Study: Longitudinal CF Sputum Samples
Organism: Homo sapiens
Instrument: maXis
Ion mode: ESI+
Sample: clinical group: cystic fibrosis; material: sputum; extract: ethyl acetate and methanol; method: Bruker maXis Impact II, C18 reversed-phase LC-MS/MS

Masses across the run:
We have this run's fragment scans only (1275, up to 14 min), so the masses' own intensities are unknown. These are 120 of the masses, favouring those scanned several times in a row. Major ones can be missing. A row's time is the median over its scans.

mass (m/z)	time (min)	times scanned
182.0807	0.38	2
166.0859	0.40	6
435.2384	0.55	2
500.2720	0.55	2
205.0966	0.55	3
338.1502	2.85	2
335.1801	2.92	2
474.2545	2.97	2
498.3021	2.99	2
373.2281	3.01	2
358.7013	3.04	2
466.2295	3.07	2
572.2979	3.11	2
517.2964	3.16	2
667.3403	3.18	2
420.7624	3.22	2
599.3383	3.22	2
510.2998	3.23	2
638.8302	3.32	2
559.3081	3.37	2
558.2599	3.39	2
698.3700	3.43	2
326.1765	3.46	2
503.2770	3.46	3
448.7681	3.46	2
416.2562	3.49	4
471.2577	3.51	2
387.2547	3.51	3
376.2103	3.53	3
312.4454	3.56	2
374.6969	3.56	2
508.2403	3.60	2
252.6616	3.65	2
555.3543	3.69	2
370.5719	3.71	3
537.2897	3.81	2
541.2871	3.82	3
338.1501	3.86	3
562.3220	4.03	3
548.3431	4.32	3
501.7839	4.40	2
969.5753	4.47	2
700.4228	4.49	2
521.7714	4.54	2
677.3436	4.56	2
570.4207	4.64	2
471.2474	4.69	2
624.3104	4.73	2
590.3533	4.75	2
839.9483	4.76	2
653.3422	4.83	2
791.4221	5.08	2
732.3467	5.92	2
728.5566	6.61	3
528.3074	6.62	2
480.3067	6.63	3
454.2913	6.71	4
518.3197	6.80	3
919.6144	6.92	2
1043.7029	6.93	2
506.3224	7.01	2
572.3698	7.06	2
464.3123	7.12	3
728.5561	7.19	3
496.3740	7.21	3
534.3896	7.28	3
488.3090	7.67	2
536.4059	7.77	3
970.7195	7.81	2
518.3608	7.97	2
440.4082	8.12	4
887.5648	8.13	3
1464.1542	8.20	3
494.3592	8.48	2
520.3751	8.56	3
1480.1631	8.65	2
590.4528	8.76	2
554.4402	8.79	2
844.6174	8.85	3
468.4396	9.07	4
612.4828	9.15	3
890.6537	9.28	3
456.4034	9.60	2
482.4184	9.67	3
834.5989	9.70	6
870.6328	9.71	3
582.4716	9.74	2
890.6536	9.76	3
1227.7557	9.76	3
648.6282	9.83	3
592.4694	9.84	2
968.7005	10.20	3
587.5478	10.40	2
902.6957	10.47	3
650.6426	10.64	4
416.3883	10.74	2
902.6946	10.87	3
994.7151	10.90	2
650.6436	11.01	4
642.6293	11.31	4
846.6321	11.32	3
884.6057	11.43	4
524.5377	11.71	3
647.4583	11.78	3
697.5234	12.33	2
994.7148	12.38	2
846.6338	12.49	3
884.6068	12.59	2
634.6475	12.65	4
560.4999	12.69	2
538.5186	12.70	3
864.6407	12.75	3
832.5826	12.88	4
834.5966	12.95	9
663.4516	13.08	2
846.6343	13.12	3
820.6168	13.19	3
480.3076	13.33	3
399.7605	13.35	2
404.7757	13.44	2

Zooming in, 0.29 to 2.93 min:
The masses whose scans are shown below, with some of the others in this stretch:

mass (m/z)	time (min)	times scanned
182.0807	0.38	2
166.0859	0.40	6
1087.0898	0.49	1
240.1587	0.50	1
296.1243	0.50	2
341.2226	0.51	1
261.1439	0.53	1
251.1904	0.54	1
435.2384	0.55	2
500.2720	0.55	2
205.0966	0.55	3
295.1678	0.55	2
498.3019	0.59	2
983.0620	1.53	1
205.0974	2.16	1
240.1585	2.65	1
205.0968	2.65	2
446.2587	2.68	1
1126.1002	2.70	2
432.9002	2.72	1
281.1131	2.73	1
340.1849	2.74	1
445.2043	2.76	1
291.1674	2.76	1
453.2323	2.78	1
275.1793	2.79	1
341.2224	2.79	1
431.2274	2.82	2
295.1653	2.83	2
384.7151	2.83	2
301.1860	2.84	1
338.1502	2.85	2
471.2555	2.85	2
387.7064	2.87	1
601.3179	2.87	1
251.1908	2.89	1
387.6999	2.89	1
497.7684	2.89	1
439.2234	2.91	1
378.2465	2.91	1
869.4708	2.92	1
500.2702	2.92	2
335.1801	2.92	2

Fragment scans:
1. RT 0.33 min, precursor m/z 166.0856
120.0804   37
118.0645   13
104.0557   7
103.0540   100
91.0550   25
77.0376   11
The precursor loses CH2O2 (formic acid (or H2O + CO)) to 120.0804. Diagnostic: 120.0804 phenylalanine immonium, 77.0376 phenyl. Phenylalanine, C9H11NO2, [M+H]+, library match (level 2). SMILES NC(Cc1ccccc1)C(=O)O. Belongs to Organic acids and derivatives > Carboxylic acids and derivatives.

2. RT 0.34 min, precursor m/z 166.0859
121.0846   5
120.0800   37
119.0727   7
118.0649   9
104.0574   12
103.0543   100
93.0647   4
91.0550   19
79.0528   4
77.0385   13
C9H11NO2, [M+H]+: Phenylalanine or an isomer (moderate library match). NC(Cc1ccccc1)C(=O)O

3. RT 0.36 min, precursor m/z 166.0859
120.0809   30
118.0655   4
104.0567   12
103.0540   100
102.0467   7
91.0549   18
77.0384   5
Fragment formulas: 120.0809 C8H10N+, 103.0540 C8H7+, 91.0549 C7H7+, 77.0384 C6H5+. [M+H]+ of C9H11NO2; best candidate, uncertain: Phenylalanine, NC(Cc1ccccc1)C(=O)O. (p = 0.68).
Candidates for C9H11NO2 [M+H]+, with the chance of each:
  Phenylalanine, NC(Cc1ccccc1)C(=O)O, p=68%
  other, p=32%

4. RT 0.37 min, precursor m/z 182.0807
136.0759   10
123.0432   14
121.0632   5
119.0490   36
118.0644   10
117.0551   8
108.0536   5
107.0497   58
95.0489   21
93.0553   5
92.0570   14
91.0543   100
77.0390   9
Composition C9H12NO3+; not identified further. (p = 1.00) Class: Carboxylic acids and derivatives.

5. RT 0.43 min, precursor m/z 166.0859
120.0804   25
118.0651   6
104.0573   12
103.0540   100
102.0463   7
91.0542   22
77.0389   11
Neutral losses: CH2O2 (formic acid (or H2O + CO)) to 120.0804, C2H5NO2 (glycine) to 91.0542. Characteristic ions: 120.0804 phenylalanine immonium, 91.0542 benzyl/tropylium, 77.0389 phenyl. C9H11NO2, [M+H]+: Phenylalanine or an isomer (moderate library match). c1ccc(CC(N)C(=O)O)cc1

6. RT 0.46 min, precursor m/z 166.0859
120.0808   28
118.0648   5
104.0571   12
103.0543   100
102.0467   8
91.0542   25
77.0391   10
Losses: CH2O2 (formic acid (or H2O + CO)) to 120.0808. Marker ions: 120.0808 phenylalanine immonium. Tentative: Phenylalanine (C9H11NO2, [M+H]+), C(c1ccccc1)C(N)C(=O)O, or a close isomer.

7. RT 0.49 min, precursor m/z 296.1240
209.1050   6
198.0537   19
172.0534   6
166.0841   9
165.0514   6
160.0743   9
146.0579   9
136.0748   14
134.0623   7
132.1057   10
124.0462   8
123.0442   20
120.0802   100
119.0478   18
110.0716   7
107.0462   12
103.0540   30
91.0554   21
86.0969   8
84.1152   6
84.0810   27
Assigned product ions: 123.0442 C7H7O2+, 120.0802 C8H10N+, 103.0540 C8H7+, 84.0810 C5H10N+. Ion formula probably C13H18N3O5+. (p = 0.56).
Candidates for C13H17N3O5 [M+H]+, with the chance of each:
  Asparaginyl-Tyrosine, NC(=O)CC(N)C(=O)NC(Cc1ccc(O)cc1)C(=O)O, p=24%
  other, p=76%

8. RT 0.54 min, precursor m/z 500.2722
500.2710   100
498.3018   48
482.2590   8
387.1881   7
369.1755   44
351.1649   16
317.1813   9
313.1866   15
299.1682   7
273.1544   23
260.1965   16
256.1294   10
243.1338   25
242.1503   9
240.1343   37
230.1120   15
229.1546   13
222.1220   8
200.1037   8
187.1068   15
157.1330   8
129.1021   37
By mass alone: 157.1330 C8H17N2O+, 129.1021 C6H13N2O+.

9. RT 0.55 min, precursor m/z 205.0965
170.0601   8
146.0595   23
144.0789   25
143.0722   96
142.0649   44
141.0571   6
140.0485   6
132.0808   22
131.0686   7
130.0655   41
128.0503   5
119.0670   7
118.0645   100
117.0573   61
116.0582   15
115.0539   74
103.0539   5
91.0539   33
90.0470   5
Assigned product ions: 142.0649 C10H8N+, 118.0645 C8H8N+, 115.0539 C9H7+. Tryptophan, C11H12N2O2, [M+H]+, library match (level 2). SMILES NC(Cc1c[nH]c2ccccc12)C(=O)O. Compound class: Organoheterocyclic compounds > Indoles and derivatives.

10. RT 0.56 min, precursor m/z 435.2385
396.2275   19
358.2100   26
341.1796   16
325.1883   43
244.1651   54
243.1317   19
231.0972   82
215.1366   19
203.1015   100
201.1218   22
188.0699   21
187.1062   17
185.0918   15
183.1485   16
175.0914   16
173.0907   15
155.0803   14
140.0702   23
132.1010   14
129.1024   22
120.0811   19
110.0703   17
By mass alone: 140.0702 C7H10NO2+, 129.1024 C6H13N2O+, 120.0811 C8H10N+, 110.0703 C5H8N3+. Possible markers: 120.0811 (phenylalanine immonium), 110.0703 (histidine immonium).

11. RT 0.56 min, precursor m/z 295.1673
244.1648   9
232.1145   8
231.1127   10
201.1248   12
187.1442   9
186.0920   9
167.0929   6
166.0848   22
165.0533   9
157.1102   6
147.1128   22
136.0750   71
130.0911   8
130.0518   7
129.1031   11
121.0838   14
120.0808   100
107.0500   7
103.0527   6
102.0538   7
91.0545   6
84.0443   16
By mass alone: 147.1128 C6H15N2O2+, 120.0808 C8H10N+, 91.0545 C7H7+, 84.0443 C4H6NO+. Possible markers: 120.0808 (phenylalanine immonium), 84.0443 (glutamate or glutamine fragment).

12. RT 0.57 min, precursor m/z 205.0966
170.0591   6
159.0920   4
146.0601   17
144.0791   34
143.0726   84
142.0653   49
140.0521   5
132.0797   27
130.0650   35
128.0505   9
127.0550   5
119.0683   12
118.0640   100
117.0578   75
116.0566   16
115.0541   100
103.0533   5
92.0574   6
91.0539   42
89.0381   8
Assigned ions: 142.0653 C10H8N+, 118.0640 C8H8N+, 115.0541 C9H7+. Neutral formula C11H12N2O2 ([M+H]+); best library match Tryptophan, SMILES NC(Cc1c[nH]c2ccccc12)C(=O)O. Regioisomers cannot be ruled out by MS2. Compound class: Organoheterocyclic compounds > Indoles and derivatives.

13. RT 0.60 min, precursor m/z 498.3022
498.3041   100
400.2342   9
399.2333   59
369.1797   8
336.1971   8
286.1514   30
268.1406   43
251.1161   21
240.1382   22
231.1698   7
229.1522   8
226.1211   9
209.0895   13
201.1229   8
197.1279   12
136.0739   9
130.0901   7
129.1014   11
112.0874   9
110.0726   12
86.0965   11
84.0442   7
C22H40N7O6+; most likely C22H39N7O6 as [M+H]+. No structure assigned. This scan alone may not settle the call. (p = 0.91).
Candidates for C22H39N7O6 [M+H]+, with the chance of each:
  CC(C)CC(NC(=O)C(CCCNC(=N)N)NC(=O)C1CCC(=O)N1)C(=O)NC(C(=O)O)C(C)C (in silico), p=11%
  CCC(C)C(NC(=O)C(CCCNC(=N)N)NC(=O)C1CCC(=O)N1)C(=O)NC(C(=O)O)C(C)C (in silico), p=4%
  other, p=85%

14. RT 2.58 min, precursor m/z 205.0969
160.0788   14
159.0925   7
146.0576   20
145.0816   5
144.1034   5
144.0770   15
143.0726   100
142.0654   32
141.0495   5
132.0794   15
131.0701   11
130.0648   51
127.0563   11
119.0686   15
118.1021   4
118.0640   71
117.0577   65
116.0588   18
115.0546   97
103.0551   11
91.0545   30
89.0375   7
Assigned ions: 118.0640 C8H8N+, 115.0546 C9H7+. Neutral formula C11H12N2O2 ([M+H]+); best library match Tryptophan, SMILES NC(Cc1c[nH]c2ccccc12)C(=O)O. Isomers are not excluded.

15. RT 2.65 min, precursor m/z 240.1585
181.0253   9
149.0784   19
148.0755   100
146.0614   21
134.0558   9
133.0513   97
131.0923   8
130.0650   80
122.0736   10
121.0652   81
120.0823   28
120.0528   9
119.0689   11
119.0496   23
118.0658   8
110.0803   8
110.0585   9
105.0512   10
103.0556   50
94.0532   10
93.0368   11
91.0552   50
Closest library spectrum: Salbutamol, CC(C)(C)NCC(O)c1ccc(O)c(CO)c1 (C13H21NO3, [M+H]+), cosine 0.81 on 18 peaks; too weak to name it. By mass alone: 121.0652 C8H9O+.

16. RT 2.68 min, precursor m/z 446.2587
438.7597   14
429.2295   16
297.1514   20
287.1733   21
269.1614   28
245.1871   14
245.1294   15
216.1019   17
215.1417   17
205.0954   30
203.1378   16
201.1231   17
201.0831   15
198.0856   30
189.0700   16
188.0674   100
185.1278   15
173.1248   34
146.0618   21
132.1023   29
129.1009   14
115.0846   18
By mass alone: 132.1023 C6H14NO2+.

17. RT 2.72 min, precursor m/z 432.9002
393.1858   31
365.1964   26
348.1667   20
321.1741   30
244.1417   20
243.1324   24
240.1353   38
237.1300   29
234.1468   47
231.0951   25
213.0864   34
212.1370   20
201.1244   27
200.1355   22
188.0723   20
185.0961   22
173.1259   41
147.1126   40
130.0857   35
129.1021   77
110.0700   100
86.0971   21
By mass alone: 147.1126 C6H15N2O2+, 130.0857 C6H12NO2+, 129.1021 C6H13N2O+.

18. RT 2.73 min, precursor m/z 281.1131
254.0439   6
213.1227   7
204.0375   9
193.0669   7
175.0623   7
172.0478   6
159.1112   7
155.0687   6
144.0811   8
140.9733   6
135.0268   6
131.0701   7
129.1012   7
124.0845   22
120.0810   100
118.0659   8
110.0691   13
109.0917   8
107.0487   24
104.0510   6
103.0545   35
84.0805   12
C13H17N2O5+; most likely C13H16N2O5 as [M+H]+. No structure assigned. This scan alone may not settle the call. (p = 0.78).
Candidates for C13H16N2O5 [M+H]+, with the chance of each:
  H-phe-asp-oh, NC(Cc1ccccc1)C(=O)NC(CC(=O)O)C(=O)O, p=26%
  Asp-Phe, NC(CC(=O)O)C(=O)NC(Cc1ccccc1)C(=O)O, p=14%
  other, p=60%

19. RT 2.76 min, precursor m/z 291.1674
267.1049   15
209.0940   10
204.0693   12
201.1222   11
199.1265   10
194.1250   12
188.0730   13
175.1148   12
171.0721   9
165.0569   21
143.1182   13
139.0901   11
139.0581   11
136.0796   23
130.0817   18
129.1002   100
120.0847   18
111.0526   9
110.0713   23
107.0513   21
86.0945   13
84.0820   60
By mass alone: 143.1182 C7H15N2O+.

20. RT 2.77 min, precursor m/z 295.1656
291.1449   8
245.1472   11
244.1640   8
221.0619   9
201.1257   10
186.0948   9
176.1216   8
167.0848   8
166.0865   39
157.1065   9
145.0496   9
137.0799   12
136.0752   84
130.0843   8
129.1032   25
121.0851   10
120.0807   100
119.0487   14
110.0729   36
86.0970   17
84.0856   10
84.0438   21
[M+H]+ of C15H22N2O4; a weak lead is H-Tyr-Leu-OH, CC(C)CC(NC(=O)C(N)Cc1ccc(O)cc1)C(=O)O or something close to it. This scan alone may not settle the call. (p = 0.51).
Candidates for C15H22N2O4 [M+H]+, with the chance of each:
  H-Tyr-Leu-OH, CC(C)CC(NC(=O)C(N)Cc1ccc(O)cc1)C(=O)O, p=12%
  H-Leu-Tyr-OH, CC(C)CC(N)C(=O)NC(Cc1ccc(O)cc1)C(=O)O, p=4%
  other, p=84%

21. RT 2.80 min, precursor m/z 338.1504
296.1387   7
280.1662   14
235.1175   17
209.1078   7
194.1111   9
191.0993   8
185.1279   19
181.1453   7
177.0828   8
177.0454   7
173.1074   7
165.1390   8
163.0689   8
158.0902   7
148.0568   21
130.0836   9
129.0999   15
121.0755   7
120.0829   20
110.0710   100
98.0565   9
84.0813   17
Assigned ions: 185.1279 C9H17N2O2+, 110.0710 C5H8N3+, 84.0813 C5H10N+. C16H21FN3O4+; most likely C16H20FN3O4 as [M+H]+. No structure assigned. (p = 0.91)

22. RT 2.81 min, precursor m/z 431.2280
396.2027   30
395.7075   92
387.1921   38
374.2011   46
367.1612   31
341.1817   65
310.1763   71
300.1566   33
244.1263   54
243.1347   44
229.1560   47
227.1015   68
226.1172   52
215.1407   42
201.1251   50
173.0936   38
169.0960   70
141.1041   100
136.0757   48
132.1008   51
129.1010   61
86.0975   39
By mass alone: 136.0757 C8H10NO+. Possible markers: 136.0757 (tyrosine immonium).

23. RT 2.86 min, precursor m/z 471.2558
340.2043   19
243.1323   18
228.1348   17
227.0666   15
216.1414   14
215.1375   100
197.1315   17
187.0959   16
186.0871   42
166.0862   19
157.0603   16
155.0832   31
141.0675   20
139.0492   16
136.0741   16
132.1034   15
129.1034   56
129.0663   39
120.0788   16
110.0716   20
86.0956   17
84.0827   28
C20H35N6O7+; most likely C20H34N6O7 as [M+H]+. No structure assigned. (p = 0.72) Class: Polypeptides. This scan alone may not settle the call.

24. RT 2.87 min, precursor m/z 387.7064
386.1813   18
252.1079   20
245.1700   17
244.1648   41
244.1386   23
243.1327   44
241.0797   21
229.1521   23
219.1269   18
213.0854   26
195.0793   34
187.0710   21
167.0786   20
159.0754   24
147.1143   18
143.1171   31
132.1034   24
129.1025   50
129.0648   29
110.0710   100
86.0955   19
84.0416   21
By mass alone: 159.0754 C6H11N2O3+, 129.1025 C6H13N2O+, 110.0710 C5H8N3+, 86.0955 C5H12N+. Possible markers: 110.0710 (histidine immonium), 86.0955 (leucine or isoleucine immonium).

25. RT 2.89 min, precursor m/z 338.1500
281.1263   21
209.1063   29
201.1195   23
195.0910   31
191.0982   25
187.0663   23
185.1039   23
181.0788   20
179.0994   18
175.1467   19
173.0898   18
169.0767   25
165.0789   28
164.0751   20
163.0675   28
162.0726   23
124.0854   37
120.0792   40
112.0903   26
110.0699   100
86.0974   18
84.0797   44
Assigned ions: 209.1063 C14H13N2+, 195.0910 C13H11N2+, 191.0982 C11H12FN2+, 187.0663 C11H8FN2+, 169.0767 C8H10FN2O+, 84.0797 C5H10N+. C16H21FN3O4+; most likely C16H20FN3O4 as [M+H]+. No structure assigned.

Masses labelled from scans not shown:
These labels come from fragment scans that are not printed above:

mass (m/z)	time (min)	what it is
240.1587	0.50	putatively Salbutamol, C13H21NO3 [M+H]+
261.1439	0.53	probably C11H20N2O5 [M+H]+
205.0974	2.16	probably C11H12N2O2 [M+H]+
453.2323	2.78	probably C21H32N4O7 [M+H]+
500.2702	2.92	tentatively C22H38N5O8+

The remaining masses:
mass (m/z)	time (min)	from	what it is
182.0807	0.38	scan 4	C9H12NO3+
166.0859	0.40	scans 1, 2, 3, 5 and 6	putatively Phenylalanine, C9H11NO2 [M+H]+
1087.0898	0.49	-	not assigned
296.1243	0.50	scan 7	tentatively C13H18N3O5+
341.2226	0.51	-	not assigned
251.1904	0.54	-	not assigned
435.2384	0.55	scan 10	not assigned
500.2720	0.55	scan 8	not assigned
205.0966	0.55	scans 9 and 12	putatively Tryptophan, C11H12N2O2 [M+H]+
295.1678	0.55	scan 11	not assigned
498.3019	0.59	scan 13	probably C22H39N7O6 [M+H]+
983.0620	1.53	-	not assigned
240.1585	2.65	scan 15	not assigned
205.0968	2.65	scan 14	putatively Tryptophan, C11H12N2O2 [M+H]+
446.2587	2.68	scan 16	not assigned
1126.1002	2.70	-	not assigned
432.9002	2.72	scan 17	not assigned
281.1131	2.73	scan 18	probably C13H16N2O5 [M+H]+
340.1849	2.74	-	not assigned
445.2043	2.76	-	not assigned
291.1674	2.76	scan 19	not assigned
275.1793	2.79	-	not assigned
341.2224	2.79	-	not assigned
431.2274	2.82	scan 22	not assigned
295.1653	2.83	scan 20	tentatively H-Tyr-Leu-OH or an isomer, C15H22N2O4 [M+H]+
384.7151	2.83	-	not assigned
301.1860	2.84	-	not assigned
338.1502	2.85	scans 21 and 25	probably C16H20FN3O4 [M+H]+
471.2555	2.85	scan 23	probably C20H34N6O7 [M+H]+
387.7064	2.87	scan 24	not assigned
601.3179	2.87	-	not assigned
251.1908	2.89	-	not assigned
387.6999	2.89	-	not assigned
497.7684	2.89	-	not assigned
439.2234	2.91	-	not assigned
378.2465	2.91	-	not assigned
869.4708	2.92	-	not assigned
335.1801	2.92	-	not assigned